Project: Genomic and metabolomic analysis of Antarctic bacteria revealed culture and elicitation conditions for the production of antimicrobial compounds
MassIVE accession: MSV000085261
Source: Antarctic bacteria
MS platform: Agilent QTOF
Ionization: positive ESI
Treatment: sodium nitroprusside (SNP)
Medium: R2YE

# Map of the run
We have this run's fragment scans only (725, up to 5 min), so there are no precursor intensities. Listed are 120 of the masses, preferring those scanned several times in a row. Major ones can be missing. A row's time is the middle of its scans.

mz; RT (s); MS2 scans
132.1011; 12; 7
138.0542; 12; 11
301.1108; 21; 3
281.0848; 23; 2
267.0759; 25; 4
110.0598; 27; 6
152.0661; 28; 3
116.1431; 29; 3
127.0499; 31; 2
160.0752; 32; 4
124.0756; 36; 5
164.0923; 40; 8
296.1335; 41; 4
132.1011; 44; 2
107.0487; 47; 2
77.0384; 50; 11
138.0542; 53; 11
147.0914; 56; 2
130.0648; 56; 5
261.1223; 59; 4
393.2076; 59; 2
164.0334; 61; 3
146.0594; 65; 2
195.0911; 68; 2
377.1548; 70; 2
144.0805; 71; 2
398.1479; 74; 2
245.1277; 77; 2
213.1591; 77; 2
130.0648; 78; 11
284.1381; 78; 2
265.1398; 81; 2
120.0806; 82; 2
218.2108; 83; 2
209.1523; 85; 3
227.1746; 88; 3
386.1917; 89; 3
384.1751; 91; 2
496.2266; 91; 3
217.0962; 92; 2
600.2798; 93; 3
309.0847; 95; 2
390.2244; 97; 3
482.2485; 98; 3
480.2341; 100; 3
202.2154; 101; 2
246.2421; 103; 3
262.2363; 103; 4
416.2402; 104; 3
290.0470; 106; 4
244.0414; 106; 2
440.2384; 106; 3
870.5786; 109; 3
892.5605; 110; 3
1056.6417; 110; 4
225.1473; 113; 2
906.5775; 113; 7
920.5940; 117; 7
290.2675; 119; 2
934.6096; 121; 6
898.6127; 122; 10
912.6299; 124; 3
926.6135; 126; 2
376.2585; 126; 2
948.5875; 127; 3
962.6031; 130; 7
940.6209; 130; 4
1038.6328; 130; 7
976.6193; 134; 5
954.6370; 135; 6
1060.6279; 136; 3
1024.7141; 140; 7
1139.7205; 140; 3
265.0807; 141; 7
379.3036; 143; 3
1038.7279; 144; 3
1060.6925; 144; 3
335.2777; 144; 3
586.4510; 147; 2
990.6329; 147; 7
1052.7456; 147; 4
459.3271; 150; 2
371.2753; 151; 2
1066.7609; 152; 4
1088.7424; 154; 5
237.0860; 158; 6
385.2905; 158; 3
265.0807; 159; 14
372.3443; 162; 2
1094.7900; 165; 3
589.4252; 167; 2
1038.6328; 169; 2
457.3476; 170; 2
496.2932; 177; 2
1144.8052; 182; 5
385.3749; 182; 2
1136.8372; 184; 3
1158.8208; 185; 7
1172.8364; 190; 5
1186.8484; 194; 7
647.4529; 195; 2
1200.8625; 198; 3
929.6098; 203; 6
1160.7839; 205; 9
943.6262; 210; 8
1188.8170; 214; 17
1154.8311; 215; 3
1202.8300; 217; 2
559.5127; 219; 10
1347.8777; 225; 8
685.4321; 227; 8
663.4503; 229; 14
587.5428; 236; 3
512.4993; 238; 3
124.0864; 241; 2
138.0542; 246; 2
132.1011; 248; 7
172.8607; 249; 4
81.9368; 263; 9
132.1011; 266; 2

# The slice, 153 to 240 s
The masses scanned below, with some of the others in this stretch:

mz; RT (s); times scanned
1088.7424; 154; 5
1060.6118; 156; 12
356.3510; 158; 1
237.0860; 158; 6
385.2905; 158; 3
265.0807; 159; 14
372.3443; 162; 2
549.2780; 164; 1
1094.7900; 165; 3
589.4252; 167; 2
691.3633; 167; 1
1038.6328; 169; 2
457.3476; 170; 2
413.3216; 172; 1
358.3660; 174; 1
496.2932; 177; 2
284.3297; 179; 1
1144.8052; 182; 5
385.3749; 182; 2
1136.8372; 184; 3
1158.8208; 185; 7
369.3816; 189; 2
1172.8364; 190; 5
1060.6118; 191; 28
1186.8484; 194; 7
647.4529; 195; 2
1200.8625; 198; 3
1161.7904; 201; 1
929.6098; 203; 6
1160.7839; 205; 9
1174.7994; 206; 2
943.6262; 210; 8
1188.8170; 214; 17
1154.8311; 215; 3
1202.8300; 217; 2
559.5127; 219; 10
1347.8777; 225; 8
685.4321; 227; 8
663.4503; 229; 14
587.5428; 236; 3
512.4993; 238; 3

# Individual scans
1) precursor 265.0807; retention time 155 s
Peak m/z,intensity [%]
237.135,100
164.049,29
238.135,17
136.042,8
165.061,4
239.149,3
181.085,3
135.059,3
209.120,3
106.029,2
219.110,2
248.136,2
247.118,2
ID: The ion is C12H13N2O5+. This scan alone may not settle the call. Much of the strong signal is not assigned to this ion.

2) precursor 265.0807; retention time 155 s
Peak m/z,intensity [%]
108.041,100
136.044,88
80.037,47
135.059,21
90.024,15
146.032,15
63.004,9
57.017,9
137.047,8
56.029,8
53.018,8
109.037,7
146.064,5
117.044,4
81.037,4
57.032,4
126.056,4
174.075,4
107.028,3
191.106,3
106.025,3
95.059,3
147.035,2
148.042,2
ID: The ion is C12H13N2O5+. This scan alone may not settle the call.
Peaks: 117.044 C7H5N2+; 57.032 C3H5O+
Chance of each structure: CC1OC(=O)C1NC(=O)c1cccc(NC=O)c1O as [M+H]+ (in silico) 0.07; Streptomyceamide B, CC1OC(=O)c2cccc(NC=O)c2OC(=O)C1N as [M+H]+ 0.06; N-(3-formamido-2-hydroxybenzoyl)-l-threonine, CC(O)C(NC(=O)c1cccc(NC=O)c1O)C(=O)O as [M+H-H2O]+ 0.06; CC1OC(c2cccc(NC=O)c2O)=NC1C(=O)O as [M+H]+ (in silico) 0.05; not listed 0.76

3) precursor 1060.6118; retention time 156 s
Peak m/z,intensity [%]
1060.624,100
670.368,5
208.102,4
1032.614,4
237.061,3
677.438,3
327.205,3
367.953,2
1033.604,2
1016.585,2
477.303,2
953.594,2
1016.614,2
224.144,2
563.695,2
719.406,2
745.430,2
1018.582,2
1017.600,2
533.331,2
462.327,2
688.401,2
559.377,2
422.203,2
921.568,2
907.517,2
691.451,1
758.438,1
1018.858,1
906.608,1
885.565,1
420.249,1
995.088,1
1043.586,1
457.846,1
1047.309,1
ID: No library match. No formula scored well. Precursor loses NH3 to 1043.586, HCN to 1033.604, CO to 1032.614, HNCO to 1017.600.

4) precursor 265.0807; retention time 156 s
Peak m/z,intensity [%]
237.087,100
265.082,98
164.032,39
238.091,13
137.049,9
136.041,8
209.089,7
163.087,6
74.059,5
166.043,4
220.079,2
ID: The ion is C12H13N2O5+. This scan alone may not settle the call.
Peaks: 265.082 precursor; 237.087 C11H13N2O4+; 164.032 C8H6NO3+; 163.087 C9H11N2O+; 74.059 C3H8NO+
Chance of each structure: CC1OC(=O)C1NC(=O)c1cccc(NC=O)c1O as [M+H]+ (in silico) 0.07; Streptomyceamide B, CC1OC(=O)c2cccc(NC=O)c2OC(=O)C1N as [M+H]+ 0.06; N-(3-formamido-2-hydroxybenzoyl)-l-threonine, CC(O)C(NC(=O)c1cccc(NC=O)c1O)C(=O)O as [M+H-H2O]+ 0.06; CC1OC(c2cccc(NC=O)c2O)=NC1C(=O)O as [M+H]+ (in silico) 0.05; not listed 0.76

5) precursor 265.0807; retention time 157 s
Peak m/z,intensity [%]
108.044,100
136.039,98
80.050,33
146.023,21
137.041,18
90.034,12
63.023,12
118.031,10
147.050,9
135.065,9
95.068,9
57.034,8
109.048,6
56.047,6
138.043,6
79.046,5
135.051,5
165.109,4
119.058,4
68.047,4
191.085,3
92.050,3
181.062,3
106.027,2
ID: The ion is C12H13N2O5+. This scan alone may not settle the call.
Peaks: 136.039 C7H6NO2+; 108.044 C6H6NO+; 90.034 C6H4N+; 80.050 C5H6N+; 63.023 C5H3+; 57.034 C3H5O+
Chance of each structure: CC1OC(=O)C1NC(=O)c1cccc(NC=O)c1O as [M+H]+ (in silico) 0.07; Streptomyceamide B, CC1OC(=O)c2cccc(NC=O)c2OC(=O)C1N as [M+H]+ 0.06; N-(3-formamido-2-hydroxybenzoyl)-l-threonine, CC(O)C(NC(=O)c1cccc(NC=O)c1O)C(=O)O as [M+H-H2O]+ 0.06; CC1OC(c2cccc(NC=O)c2O)=NC1C(=O)O as [M+H]+ (in silico) 0.05; not listed 0.76

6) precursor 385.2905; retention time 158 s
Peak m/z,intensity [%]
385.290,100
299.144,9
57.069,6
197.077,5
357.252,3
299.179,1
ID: Best ion formula, uncertain: C20H42NaO5+. This ion alone may not settle the call.

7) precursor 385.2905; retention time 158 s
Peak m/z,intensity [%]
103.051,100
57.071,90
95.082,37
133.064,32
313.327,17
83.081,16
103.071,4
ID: Likely 3,6,9,12-Tetraoxatetracosan-1-ol, CCCCCCCCCCCCOCCOCCOCCOCCO or a close isomer (C20H42O5, [M+Na]+). Likely class: Organooxygen compounds. This ion alone may not settle the call.
Peaks: 57.071 C4H9+

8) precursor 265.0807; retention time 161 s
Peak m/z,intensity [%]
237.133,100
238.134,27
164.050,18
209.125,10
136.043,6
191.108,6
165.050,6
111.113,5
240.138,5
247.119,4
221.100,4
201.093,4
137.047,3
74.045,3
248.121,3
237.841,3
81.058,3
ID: The ion is C12H13N2O5+. This scan alone may not settle the call. Much of the strong signal is not assigned to this ion.

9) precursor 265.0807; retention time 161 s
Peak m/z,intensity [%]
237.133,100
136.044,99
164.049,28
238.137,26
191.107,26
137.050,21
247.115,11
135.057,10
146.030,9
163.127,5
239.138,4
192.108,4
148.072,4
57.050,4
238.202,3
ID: The ion is C12H13N2O5+. This scan alone may not settle the call. Much of the strong signal is not assigned to this ion.

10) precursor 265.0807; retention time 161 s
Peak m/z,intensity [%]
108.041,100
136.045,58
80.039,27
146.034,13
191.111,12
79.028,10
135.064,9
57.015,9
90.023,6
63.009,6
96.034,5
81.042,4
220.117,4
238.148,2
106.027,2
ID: The ion is C12H13N2O5+. This scan alone may not settle the call. Much of the strong signal is not assigned to this ion.

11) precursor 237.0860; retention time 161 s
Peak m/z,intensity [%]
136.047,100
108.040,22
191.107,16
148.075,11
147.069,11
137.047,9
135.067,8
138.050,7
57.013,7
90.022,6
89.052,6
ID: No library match. Formula candidates: C11H13N2O4+, score 0.78. Top candidate: [M+H]+ of C11H12N2O4.

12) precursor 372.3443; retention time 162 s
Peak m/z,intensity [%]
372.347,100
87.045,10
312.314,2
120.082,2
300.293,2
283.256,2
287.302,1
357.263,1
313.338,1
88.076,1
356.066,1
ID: Best ion formula, uncertain: C22H46NO3+. This scan alone may not settle the call.
Peaks: 372.347 precursor; 120.082 C8H10N+; 88.076 C4H10NO+; 87.045 C4H7O2+

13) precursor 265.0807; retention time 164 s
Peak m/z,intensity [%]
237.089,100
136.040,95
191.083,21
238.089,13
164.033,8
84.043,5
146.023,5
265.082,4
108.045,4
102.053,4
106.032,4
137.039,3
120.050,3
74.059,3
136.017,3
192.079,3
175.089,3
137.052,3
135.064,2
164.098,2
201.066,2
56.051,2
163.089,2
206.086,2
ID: The ion is C12H13N2O5+.
Peaks: 265.082 precursor; 191.083 C10H11N2O2+; 164.033 C8H6NO3+; 136.040 C7H6NO2+; 108.045 C6H6NO+; 84.043 C4H6NO+
Chance of each structure: CC1OC(=O)C1NC(=O)c1cccc(NC=O)c1O as [M+H]+ (in silico) 0.07; Streptomyceamide B, CC1OC(=O)c2cccc(NC=O)c2OC(=O)C1N as [M+H]+ 0.07; N-(3-formamido-2-hydroxybenzoyl)-l-threonine, CC(O)C(NC(=O)c1cccc(NC=O)c1O)C(=O)O as [M+H-H2O]+ 0.06; CC1OC(c2cccc(NC=O)c2O)=NC1C(=O)O as [M+H]+ (in silico) 0.06; not listed 0.74

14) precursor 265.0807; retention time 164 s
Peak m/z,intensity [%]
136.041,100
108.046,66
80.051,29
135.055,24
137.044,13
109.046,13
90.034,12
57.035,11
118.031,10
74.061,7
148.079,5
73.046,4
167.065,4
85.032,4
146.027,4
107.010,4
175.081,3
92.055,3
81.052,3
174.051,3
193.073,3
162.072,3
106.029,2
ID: The ion is C12H13N2O5+. This scan alone may not settle the call. Much of the strong signal is not assigned to this ion.

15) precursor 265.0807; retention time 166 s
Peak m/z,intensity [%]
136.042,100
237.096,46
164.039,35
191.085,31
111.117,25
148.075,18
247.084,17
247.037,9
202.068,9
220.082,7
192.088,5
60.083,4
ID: The ion is C12H13N2O5+. This scan alone may not settle the call. Much of the strong signal is not assigned to this ion.

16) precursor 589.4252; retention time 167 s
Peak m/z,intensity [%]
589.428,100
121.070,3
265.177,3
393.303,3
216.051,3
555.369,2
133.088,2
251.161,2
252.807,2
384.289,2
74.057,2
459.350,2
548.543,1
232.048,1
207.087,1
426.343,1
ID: Best ion formula, uncertain: C30H62NaO9+. This ion alone may not settle the call.

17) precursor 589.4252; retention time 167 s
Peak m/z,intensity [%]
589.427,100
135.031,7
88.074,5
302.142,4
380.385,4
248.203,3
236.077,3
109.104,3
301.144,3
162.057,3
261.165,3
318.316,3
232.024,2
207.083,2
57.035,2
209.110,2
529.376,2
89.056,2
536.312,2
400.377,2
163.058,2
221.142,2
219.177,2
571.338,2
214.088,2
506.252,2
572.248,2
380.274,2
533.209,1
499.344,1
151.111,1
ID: Best ion formula, uncertain: C30H62NaO9+. This ion alone may not settle the call.

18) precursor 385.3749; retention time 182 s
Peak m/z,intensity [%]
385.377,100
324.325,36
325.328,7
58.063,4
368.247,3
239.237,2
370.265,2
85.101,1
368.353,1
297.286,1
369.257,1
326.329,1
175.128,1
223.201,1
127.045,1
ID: Best ion formula, uncertain: C23H49N2O2+.
Peaks: 385.377 precursor; 324.325 C21H42NO+; 239.237 C16H31O+; 85.101 C6H13+
Chance of each structure for C23H48N2O2 [M+H]+: N,N-dimethyl-3-(octadecanoylamino)propan-1-amine oxide, CCCCCCCCCCCCCCCCCC(=O)NCCC[N+](C)(C)[O-] 0.49; not listed 0.51

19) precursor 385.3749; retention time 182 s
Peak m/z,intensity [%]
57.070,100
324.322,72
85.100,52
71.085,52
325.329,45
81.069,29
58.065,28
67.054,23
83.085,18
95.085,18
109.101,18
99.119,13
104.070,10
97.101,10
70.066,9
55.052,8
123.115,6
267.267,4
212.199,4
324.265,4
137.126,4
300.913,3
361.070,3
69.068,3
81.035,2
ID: Best ion formula, uncertain: C23H49N2O2+. This scan alone may not settle the call.
Peaks: 324.322 C21H42NO+; 267.267 C18H35O+; 212.199 C13H26NO+; 109.101 C8H13+; 104.070 C4H10NO2+; 97.101 C7H13+; 95.085 C7H11+; 85.100 C6H13+; 83.085 C6H11+; 81.069 C6H9+; 71.085 C5H11+; 70.066 C4H8N+; 67.054 C5H7+; 58.065 C3H8N+; 57.070 C4H9+; 55.052 C4H7+
Chance of each structure for C23H48N2O2 [M+H]+: N,N-dimethyl-3-(octadecanoylamino)propan-1-amine oxide, CCCCCCCCCCCCCCCCCC(=O)NCCC[N+](C)(C)[O-] 0.31; not listed 0.69

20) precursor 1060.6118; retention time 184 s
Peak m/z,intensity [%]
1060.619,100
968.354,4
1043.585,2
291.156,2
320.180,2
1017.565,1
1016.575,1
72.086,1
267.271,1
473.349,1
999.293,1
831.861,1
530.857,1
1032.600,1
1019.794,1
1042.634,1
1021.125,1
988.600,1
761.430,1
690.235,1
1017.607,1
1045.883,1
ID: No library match. No formula scored well. Precursor loses NH3 to 1043.585, HNCO to 1017.607.

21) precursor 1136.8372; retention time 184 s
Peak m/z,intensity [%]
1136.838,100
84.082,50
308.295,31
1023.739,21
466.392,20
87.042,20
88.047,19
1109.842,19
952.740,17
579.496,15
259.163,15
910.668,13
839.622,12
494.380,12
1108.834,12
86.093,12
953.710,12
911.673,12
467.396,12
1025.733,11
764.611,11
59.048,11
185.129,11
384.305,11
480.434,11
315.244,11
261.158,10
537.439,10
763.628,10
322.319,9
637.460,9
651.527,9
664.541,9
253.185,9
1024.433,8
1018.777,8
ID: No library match. No formula scored well. Fragments with one fitting formula: 87.042 C4H7O2+, 84.082 C5H10N+, 59.048 C3H7O+.

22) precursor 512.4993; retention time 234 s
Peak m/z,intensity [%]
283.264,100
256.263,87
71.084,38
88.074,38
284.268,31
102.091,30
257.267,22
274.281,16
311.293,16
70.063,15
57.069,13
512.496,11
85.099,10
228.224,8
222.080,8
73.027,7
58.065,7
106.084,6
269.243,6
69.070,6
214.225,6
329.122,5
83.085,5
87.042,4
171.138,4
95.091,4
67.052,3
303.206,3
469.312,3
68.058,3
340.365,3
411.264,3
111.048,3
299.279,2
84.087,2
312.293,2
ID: The ion is C32H66NO3+. This scan alone may not settle the call.
Peaks: 512.496 precursor; 311.293 C20H39O2+; 283.264 C18H35O2+; 256.263 C16H34NO+; 171.138 C10H19O2+; 83.085 C6H11+; 73.027 C3H5O2+; 71.084 C5H11+; 69.070 C5H9+; 57.069 C4H9+

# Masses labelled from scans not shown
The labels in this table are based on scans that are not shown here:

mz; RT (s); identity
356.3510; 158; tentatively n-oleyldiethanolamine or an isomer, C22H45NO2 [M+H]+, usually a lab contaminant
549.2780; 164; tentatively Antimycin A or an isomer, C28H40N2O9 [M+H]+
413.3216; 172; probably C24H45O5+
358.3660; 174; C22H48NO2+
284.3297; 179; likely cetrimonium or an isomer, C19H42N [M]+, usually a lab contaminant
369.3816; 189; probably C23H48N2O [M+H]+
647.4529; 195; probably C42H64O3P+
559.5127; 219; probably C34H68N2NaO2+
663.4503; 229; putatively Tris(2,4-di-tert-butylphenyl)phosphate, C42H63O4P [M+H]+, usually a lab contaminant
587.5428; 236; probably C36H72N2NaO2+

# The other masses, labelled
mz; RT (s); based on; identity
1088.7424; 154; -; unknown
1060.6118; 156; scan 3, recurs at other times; unknown (perhaps background, or a peak's tail)
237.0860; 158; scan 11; unknown
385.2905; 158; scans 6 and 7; likely 3,6,9,12-Tetraoxatetracosan-1-ol or an isomer, C20H42O5 [M+Na]+, usually a lab contaminant
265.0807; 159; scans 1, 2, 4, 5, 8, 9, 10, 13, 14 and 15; probably C12H13N2O5+ (the spectrum may be mixed)
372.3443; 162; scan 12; tentatively C22H46NO3+
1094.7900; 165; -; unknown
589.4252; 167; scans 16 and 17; tentatively C30H62NaO9+
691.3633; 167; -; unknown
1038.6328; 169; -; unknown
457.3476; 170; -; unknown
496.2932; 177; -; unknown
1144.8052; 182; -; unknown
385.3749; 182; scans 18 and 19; tentatively C23H49N2O2+
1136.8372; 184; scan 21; unknown
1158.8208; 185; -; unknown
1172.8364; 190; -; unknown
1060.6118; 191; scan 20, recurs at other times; unknown (perhaps background, or a peak's tail)
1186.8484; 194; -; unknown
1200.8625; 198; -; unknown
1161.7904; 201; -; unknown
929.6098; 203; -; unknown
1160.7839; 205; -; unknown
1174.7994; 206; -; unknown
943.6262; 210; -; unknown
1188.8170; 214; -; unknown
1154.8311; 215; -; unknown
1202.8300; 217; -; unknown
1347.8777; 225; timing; probably [2M+Na]+ of the molecule that gives 663.4503 (putatively Tris(2,4-di-tert-butylphenyl)phosphate), usually a lab contaminant
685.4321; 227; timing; probably [M+Na]+ of the molecule that gives 663.4503 (putatively Tris(2,4-di-tert-butylphenyl)phosphate), usually a lab contaminant
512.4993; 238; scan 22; probably C32H66NO3+

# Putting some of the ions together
- At 229 s, 3 masses probably come from one molecule, putatively Tris(2,4-di-tert-butylphenyl)phosphate (C42H63O4P), usually a lab contaminant: 663.4503 [M+H]+, 685.4321 [M+Na]+ and 1347.8777 [2M+Na]+.